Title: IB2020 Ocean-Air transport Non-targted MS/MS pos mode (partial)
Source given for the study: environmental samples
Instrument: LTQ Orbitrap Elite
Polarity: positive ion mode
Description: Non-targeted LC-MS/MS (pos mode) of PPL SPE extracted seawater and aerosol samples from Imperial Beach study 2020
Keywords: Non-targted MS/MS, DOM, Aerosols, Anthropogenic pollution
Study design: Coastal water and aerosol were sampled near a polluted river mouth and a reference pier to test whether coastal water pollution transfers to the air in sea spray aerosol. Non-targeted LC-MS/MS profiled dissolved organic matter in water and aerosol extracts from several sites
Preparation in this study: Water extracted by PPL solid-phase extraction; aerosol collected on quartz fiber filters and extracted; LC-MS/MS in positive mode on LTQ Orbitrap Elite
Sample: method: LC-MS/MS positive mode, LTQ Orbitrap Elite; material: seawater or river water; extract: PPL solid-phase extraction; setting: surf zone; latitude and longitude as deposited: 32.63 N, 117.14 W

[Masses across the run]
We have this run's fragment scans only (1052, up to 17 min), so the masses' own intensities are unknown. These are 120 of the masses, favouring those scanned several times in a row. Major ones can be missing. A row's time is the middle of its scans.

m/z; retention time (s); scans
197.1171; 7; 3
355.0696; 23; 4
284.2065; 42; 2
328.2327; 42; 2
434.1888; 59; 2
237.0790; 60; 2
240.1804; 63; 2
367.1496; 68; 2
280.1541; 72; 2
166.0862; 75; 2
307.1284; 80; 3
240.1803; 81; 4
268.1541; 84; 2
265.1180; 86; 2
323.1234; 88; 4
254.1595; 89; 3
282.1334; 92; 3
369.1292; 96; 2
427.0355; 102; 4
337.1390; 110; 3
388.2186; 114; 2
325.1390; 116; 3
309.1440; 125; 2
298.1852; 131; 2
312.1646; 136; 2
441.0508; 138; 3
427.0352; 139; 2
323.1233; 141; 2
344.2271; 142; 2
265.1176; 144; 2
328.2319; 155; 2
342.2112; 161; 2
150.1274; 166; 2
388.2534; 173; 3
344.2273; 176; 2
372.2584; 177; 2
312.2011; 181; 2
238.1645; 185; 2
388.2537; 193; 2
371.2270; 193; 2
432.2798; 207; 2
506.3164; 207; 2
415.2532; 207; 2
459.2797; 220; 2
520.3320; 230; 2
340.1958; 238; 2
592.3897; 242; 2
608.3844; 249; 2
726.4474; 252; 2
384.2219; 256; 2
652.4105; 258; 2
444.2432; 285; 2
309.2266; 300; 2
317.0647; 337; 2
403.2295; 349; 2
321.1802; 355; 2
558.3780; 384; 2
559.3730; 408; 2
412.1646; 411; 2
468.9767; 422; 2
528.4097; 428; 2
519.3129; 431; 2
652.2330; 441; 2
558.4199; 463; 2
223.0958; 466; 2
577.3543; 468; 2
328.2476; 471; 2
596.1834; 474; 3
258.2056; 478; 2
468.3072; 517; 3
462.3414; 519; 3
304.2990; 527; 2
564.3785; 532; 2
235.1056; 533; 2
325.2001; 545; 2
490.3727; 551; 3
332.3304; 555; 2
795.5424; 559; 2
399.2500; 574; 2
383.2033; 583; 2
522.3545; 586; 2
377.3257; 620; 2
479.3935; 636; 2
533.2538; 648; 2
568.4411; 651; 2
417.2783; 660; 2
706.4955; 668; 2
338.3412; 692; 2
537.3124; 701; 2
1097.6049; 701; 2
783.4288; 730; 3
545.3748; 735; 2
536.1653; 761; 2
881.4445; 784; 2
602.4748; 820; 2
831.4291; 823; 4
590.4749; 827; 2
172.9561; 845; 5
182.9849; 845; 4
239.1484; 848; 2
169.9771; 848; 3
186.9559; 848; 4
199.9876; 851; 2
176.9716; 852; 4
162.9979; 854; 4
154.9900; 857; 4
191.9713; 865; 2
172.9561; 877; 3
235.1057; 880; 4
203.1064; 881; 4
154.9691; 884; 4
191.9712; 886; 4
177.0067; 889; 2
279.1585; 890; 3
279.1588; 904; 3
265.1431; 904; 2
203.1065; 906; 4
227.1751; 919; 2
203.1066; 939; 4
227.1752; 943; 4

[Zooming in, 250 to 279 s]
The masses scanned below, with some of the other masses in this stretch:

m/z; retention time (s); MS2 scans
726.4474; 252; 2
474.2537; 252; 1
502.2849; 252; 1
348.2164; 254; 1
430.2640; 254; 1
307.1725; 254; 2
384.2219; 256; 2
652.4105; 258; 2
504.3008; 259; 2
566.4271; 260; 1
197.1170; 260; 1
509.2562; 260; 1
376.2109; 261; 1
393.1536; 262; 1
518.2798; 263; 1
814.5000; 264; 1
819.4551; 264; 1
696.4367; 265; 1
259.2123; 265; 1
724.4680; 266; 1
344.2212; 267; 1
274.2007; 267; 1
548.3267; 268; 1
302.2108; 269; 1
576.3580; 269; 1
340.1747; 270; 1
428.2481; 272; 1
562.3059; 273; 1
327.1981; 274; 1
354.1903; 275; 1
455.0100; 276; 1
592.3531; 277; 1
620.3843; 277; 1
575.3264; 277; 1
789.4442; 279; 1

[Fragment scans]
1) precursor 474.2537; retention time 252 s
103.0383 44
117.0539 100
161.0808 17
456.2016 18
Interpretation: Best ion formula, uncertain: C19H40NO12+. Estimated probability 0.81. Likely class: Carboxylic acids and derivatives.
Annotated peaks: 103.0383: C4H7O3+ | 117.0539: C5H9O3+ | 161.0808: C7H13O4+

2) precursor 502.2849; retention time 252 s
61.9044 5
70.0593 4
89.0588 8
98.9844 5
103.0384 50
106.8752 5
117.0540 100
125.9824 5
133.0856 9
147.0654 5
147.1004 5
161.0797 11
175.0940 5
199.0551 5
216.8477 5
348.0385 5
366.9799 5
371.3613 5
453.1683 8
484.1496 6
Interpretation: Best ion formula, uncertain: C21H44NO12+. This scan alone may not settle the call. Estimated probability 0.78.
Chance of each structure for C21H40O12 [M+NH4]+: COC(=O)COCCOCCOCCOCCOCCOCCOCCOCCOC(C)=O, p=8% | COC(=O)CCOCCOCCOCCOCCOCCOCCOCCOCC(=O)OC, p=5% | COC(=O)CCOCCOCCOCCOCCOCCOCCOCCOCCC(=O)O, p=3% | other, p=84%
Annotated peaks: 89.0588: C4H9O2+ | 103.0384: C4H7O3+ | 117.0540: C5H9O3+ | 133.0856: C6H13O3+ | 147.1004: C7H15O3+ | 161.0797: C7H13O4+

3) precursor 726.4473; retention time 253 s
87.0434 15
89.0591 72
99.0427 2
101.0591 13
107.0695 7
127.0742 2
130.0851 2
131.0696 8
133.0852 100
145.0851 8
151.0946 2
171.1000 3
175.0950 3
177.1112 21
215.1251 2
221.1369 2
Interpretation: Likely formula C31H64O17 ([M+NH4]+, ion C31H68NO17+). Estimated probability 0.81. Likely class: Glycerolipids.
Chance of each structure for C31H64O17 [M+NH4]+: OCCOCCOCCOCCOCCOCCOCCOCC(O)COCCOCCOCCOCCOCCOCCOCCO (in silico), p=7% | OCCOCCOCCOCCOCCOCCOCCOCCOCC(O)COCCOCCOCCOCCOCCOCCO (in silico), p=3% | other, p=90%
Annotated peaks: 87.0434: C4H7O2+ | 89.0591: C4H9O2+ | 101.0591: C5H9O2+ | 107.0695: C4H11O3+ | 131.0696: C6H11O3+ | 133.0852: C6H13O3+ | 145.0851: C7H13O3+ | 177.1112: C8H17O4+

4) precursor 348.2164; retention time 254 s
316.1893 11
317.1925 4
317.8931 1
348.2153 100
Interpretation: Best ion formula, uncertain: C20H30NO4+. Estimated probability 0.74.
Annotated peaks: 316.1893: C19H26NO3+ (CH4O lost) | 348.2153: C20H30NO4+ (precursor)

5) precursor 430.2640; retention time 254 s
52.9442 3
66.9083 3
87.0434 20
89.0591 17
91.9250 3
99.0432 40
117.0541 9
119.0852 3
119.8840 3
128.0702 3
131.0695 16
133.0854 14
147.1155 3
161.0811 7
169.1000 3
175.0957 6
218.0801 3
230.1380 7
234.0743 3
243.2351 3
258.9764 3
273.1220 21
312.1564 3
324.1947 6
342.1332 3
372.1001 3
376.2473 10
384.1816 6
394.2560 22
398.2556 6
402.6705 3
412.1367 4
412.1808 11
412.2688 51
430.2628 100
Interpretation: Ion formula C18H40NO10+; adduct and structure open. This scan alone may not settle the call.

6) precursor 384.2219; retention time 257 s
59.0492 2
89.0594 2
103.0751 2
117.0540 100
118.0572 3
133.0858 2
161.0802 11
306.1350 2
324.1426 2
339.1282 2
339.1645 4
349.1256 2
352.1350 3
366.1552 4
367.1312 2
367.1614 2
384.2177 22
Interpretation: Tentatively CCOC(=O)CCOCCOCCOCCOCCOCC(=O)OC (C16H30O9, [M+NH4]+). Estimated probability 0.62. Likely class: Carboxylic acids and derivatives.
Chance of each structure for C16H30O9 [M+NH4]+: CCOC(=O)CCOCCOCCOCCOCCOCC(=O)OC, p=62% | other, p=38%
Annotated peaks: 117.0540: C5H9O3+ | 161.0802: C7H13O4+ | 384.2177: C16H34NO9+ (precursor)

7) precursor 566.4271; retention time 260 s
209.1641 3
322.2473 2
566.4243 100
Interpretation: Likely formula C30H55N5O5 ([M+H]+, ion C30H56N5O5+). This scan alone may not settle the call. Estimated probability 0.79.
Chance of each structure for C30H55N5O5 [M+H]+: O=C1CCCCCNC(=O)CCCCCNC(=O)CCCCCNC(=O)CCCCCNC(=O)CCCCCN1, p=32% | other, p=68%
Annotated peaks: 209.1641: C12H21N2O+ | 322.2473: C18H32N3O2+ | 566.4243: C30H56N5O5+ (precursor)

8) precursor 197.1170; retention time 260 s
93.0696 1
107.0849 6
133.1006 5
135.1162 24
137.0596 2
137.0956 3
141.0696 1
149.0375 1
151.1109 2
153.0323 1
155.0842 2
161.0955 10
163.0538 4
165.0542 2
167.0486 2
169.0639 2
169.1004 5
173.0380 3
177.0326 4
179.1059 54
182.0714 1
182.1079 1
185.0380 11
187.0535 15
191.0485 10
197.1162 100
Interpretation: [M+H]+ of C11H16O3; probably Loliolide, CC1(C)CC(O)CC2(C)OC(=O)C=C12 or a near isomer. Estimated probability 0.75.
Chance of each structure for C11H16O3 [M+H]+: Loliolide, CC1(C)CC(O)CC2(C)OC(=O)C=C12, p=36% | CC1(C)CC(O)CC2(C)OC1=CC2=O, p=3% | other, p=61%
Annotated peaks: 107.0849: C8H11+ (C3H6O3 lost) | 133.1006: C10H13+ (CH2O2 + H2O lost) | 135.1162: C10H15+ (CH2O3 lost) | 137.0956: C9H13O+ (C2H4O2 lost) | 151.1109: C10H15O+ (CH2O2 lost) | 161.0955: C11H13O+ (2 H2O lost) | 179.1059: C11H15O2+ (H2O lost) | 197.1162: C11H17O3+ (precursor)

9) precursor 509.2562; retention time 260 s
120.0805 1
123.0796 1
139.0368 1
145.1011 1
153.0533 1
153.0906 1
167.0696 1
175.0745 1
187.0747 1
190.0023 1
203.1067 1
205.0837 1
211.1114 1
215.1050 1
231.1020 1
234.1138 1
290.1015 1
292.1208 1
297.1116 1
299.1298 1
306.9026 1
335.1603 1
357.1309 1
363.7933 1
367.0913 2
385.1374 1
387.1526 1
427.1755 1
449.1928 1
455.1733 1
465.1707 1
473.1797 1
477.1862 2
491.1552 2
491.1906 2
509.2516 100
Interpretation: Low-mass fragments fit 167.0696 C9H11O3+, 153.0906 C9H13O2+, 153.0533 C8H9O3+, 123.0796 C8H11O+, 120.0805 C8H10N+. Often a marker: 120.0805 (phenylalanine immonium); isomers are possible. Formula: undetermined. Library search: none.

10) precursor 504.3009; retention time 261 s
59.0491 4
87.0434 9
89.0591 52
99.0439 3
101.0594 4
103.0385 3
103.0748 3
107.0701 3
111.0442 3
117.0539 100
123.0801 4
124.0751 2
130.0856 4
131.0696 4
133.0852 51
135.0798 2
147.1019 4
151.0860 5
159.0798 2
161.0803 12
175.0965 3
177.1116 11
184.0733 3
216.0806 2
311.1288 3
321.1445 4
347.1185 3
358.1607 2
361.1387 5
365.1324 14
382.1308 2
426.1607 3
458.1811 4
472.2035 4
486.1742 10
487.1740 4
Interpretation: Likely COC(=O)COCCOCCOCCOCCOCCOCCOCCOCCOCCO (C21H42O12, [M+NH4]+). Estimated probability 0.75.
Chance of each structure for C21H42O12 [M+NH4]+: COC(=O)COCCOCCOCCOCCOCCOCCOCCOCCOCCO, p=75% | other, p=25%
Annotated peaks: 87.0434: C4H7O2+ | 89.0591: C4H9O2+ (*CCOCCO) | 101.0594: C5H9O2+ | 117.0539: C5H9O3+ | 133.0852: C6H13O3+ (*CCOCCOCCO) | 161.0803: C7H13O4+ | 177.1116: C8H17O4+ (*CCOCCOCCOCCO)

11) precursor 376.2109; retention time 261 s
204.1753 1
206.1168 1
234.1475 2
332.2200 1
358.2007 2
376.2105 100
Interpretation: Likely formula C21H29NO5 ([M+H]+, ion C21H30NO5+). Estimated probability 0.76.
Chance of each structure for C21H29NO5 [M+H]+: CCC1C2C(CCCN3C(C4CCC(=O)O4)CCC23)OC12C=C(C)C(=O)O2, p=46% | other, p=54%
Annotated peaks: 206.1168: C12H16NO2+ | 234.1475: C14H20NO2+ | 332.2200: C20H30NO3+ (CO2 lost) | 376.2105: C21H30NO5+ (precursor)

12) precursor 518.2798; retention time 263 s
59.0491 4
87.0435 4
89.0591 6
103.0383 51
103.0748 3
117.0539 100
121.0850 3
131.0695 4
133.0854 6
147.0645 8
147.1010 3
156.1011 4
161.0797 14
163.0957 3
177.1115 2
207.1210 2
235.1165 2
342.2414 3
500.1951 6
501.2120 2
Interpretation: Tentatively COC(=O)COCCOCCOCCOCCOCCOCCOCCOCCOCC(=O)O (C21H40O13, [M+NH4]+). Estimated probability 0.66. Likely class: Carboxylic acids and derivatives.
Chance of each structure for C21H40O13 [M+NH4]+: COC(=O)COCCOCCOCCOCCOCCOCCOCCOCCOCC(=O)O, p=66% | other, p=34%
Annotated peaks: 59.0491: C3H7O+ | 87.0435: C4H7O2+ | 89.0591: C4H9O2+ | 103.0383: C4H7O3+ | 117.0539: C5H9O3+ | 133.0854: C6H13O3+ | 147.0645: C6H11O4+ | 156.1011: C8H14NO2+ | 161.0797: C7H13O4+

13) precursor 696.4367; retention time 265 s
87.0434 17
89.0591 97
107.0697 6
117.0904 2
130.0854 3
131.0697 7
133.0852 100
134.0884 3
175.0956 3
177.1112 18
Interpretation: Likely HO-PEG15-OH, OCCOCCOCCOCCOCCOCCOCCOCCOCCOCCOCCOCCOCCOCCOCCO (C30H62O16, [M+NH4]+). Estimated probability 0.89. Likely class: Organooxygen compounds.
Chance of each structure for C30H62O16 [M+NH4]+: HO-PEG15-OH, OCCOCCOCCOCCOCCOCCOCCOCCOCCOCCOCCOCCOCCOCCOCCO, p=89% | other, p=11%
Annotated peaks: 87.0434: C4H7O2+ | 89.0591: C4H9O2+ (*CCOCCO) | 107.0697: C4H11O3+ (*OCCOCCO) | 131.0697: C6H11O3+ | 133.0852: C6H13O3+ (*CCOCCOCCO) | 177.1112: C8H17O4+ (*CCOCCOCCOCCO)

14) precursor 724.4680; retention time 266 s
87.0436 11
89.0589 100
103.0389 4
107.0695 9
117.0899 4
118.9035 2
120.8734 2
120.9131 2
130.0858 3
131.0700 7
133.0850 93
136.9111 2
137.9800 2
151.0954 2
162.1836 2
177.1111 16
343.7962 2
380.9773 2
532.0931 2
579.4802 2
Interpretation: Best ion formula, uncertain: C32H70NO16+. Estimated probability 0.59.
Chance of each structure for C32H66O16 [M+NH4]+: OCCOCCOCCOCCOCCOCCOCCOCCCCOCCOCCOCCOCCOCCOCCOCCO (in silico), p=11% | CCOCCOCCOCCOCCOCCOCCOCCOCCOCCOCCOCCOCCOCCOCCOCCO, p=4% | other, p=85%
Annotated peaks: 87.0436: C4H7O2+ | 89.0589: C4H9O2+ | 103.0389: C4H7O3+ | 107.0695: C4H11O3+ | 131.0700: C6H11O3+ | 133.0850: C6H13O3+ | 177.1111: C8H17O4+

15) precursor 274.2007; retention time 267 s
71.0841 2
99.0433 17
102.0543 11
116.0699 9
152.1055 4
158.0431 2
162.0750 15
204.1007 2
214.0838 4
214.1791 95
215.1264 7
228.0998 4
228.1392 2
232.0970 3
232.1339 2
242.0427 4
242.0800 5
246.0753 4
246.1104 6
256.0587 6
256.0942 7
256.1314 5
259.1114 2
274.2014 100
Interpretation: Best ion formula, uncertain: C14H28NO4+. Another ion of the same compound would help confirm this. Estimated probability 0.51.
Annotated peaks: 99.0433: C5H7O2+ | 102.0543: C4H8NO2+ | 116.0699: C5H10NO2+ | 162.0750: C6H12NO4+ | 214.1791: C12H24NO2+ (C2H4O2 lost) | 215.1264: C11H19O4+ (C3H9N lost) | 274.2014: C14H28NO4+ (precursor)

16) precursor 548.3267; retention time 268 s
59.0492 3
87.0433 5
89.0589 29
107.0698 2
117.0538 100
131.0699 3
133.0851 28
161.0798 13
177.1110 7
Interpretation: Likely COC(=O)COCCOCCOCCOCCOCCOCCOCCOCCOCCOCCO (C23H46O13, [M+NH4]+). Estimated probability 0.73. Likely class: Carboxylic acids and derivatives.
Chance of each structure for C23H46O13 [M+NH4]+: COC(=O)COCCOCCOCCOCCOCCOCCOCCOCCOCCOCCO, p=73% | O=C(O)CCOCCOCCOCCOCCOCCOCCOCCOCCOCCOCCO, p=4% | other, p=23%
Annotated peaks: 87.0433: C4H7O2+ | 89.0589: C4H9O2+ (*CCOCCO) | 117.0538: C5H9O3+ | 133.0851: C6H13O3+ (*CCOCCOCCO) | 161.0798: C7H13O4+ | 177.1110: C8H17O4+ (*CCOCCOCCOCCO)

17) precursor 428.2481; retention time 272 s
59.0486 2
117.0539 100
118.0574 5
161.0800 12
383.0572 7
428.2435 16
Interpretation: Likely formula C18H34O10 ([M+NH4]+, ion C18H38NO10+). Estimated probability 0.79.
Chance of each structure for C18H34O10 [M+NH4]+: CCOC(=O)CCOCCOCCOCCOCCOCCOCC(=O)OC, p=51% | other, p=49%
Annotated peaks: 117.0539: C5H9O3+ | 161.0800: C7H13O4+ | 428.2435: C18H38NO10+ (precursor)

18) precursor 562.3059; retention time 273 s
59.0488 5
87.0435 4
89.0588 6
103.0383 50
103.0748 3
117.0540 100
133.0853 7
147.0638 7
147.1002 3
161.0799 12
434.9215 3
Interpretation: Tentatively COC(=O)COCCOCCOCCOCCOCCOCCOCCOCCOCCOCC(=O)O (C23H44O14, [M+NH4]+). Estimated probability 0.63. Likely class: Carboxylic acids and derivatives.
Chance of each structure for C23H44O14 [M+NH4]+: COC(=O)COCCOCCOCCOCCOCCOCCOCCOCCOCCOCC(=O)O, p=63% | other, p=37%
Annotated peaks: 59.0488: C3H7O+ | 87.0435: C4H7O2+ | 89.0588: C4H9O2+ | 103.0383: C4H7O3+ | 117.0540: C5H9O3+ | 133.0853: C6H13O3+ | 147.0638: C6H11O4+ | 161.0799: C7H13O4+

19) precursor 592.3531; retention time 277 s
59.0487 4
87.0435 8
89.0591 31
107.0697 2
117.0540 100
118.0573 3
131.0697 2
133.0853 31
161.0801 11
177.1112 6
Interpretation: Likely COC(=O)COCCOCCOCCOCCOCCOCCOCCOCCOCCOCCOCCO (C25H50O14, [M+NH4]+). Estimated probability 0.74. Likely class: Carboxylic acids and derivatives.
Chance of each structure for C25H50O14 [M+NH4]+: COC(=O)COCCOCCOCCOCCOCCOCCOCCOCCOCCOCCOCCO, p=74% | other, p=26%
Annotated peaks: 59.0487: C3H7O+ | 87.0435: C4H7O2+ | 89.0591: C4H9O2+ (*CCOCCO) | 117.0540: C5H9O3+ | 133.0853: C6H13O3+ (*CCOCCOCCO) | 161.0801: C7H13O4+ | 177.1112: C8H17O4+ (*CCOCCOCCOCCO)

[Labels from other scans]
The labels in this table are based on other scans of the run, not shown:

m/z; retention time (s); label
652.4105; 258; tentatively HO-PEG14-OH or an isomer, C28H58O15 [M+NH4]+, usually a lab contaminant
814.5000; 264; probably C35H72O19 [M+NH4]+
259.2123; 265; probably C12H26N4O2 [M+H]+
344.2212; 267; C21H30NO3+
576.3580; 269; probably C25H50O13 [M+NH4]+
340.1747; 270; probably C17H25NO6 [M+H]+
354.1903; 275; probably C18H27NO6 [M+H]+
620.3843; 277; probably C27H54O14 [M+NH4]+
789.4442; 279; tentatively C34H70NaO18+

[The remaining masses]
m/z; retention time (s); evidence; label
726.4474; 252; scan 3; probably C31H64O17 [M+NH4]+, in a PEG-type series, so probably a contaminant
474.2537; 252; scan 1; tentatively C19H40NO12+, in a PEG-type series, so probably a contaminant
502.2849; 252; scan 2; tentatively C21H44NO12+
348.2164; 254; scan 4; tentatively C20H30NO4+
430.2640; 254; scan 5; probably C18H40NO10+
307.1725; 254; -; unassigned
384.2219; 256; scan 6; tentatively CCOC(=O)CCOCCOCCOCCOCCOCC(=O)OC, C16H30O9 [M+NH4]+, usually a lab contaminant
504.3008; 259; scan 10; likely COC(=O)COCCOCCOCCOCCOCCOCCOCCOCCOCCO, C21H42O12 [M+NH4]+, usually a lab contaminant
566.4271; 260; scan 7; probably C30H55N5O5 [M+H]+
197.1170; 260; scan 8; likely Loliolide or an isomer, C11H16O3 [M+H]+
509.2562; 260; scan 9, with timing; probably [M+Na]+ of the molecule that gives 504.3008 (likely COC(=O)COCCOCCOCCOCCOCCOCCOCCOCCOCCO), usually a lab contaminant
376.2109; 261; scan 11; probably C21H29NO5 [M+H]+
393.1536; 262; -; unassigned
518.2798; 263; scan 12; tentatively COC(=O)COCCOCCOCCOCCOCCOCCOCCOCCOCC(=O)O, C21H40O13 [M+NH4]+, usually a lab contaminant
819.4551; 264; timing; probably [M+Na]+ of the molecule that gives 814.5000 (C35H72O19)
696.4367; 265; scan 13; likely HO-PEG15-OH, C30H62O16 [M+NH4]+, usually a lab contaminant
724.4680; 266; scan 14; tentatively C32H70NO16+
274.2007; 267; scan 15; tentatively C14H28NO4+
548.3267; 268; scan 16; likely COC(=O)COCCOCCOCCOCCOCCOCCOCCOCCOCCOCCO, C23H46O13 [M+NH4]+, usually a lab contaminant
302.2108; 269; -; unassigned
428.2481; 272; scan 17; probably C18H34O10 [M+NH4]+, in a PEG-type series, so probably a contaminant
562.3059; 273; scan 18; tentatively COC(=O)COCCOCCOCCOCCOCCOCCOCCOCCOCCOCC(=O)O, C23H44O14 [M+NH4]+, usually a lab contaminant
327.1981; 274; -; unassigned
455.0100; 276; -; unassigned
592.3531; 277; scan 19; likely COC(=O)COCCOCCOCCOCCOCCOCCOCCOCCOCCOCCOCCO, C25H50O14 [M+NH4]+, usually a lab contaminant
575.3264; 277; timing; probably [M+H]+ of the molecule that gives 592.3531 (likely COC(=O)COCCOCCOCCOCCOCCOCCOCCOCCOCCOCCOCCO), usually a lab contaminant

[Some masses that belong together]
- At 259 s, 2 masses probably come from one molecule, likely COC(=O)COCCOCCOCCOCCOCCOCCOCCOCCOCCO (C21H42O12), usually a lab contaminant: 504.3008 [M+NH4]+ and 509.2562 [M+Na]+.
- At 264 s, 2 masses probably come from one molecule, C35H72O19: 814.5000 [M+NH4]+ and 819.4551 [M+Na]+.
- At 277 s, 2 masses probably come from one molecule, likely COC(=O)COCCOCCOCCOCCOCCOCCOCCOCCOCCOCCOCCO (C25H50O14), usually a lab contaminant: 592.3531 [M+NH4]+ and 575.3264 [M+H]+.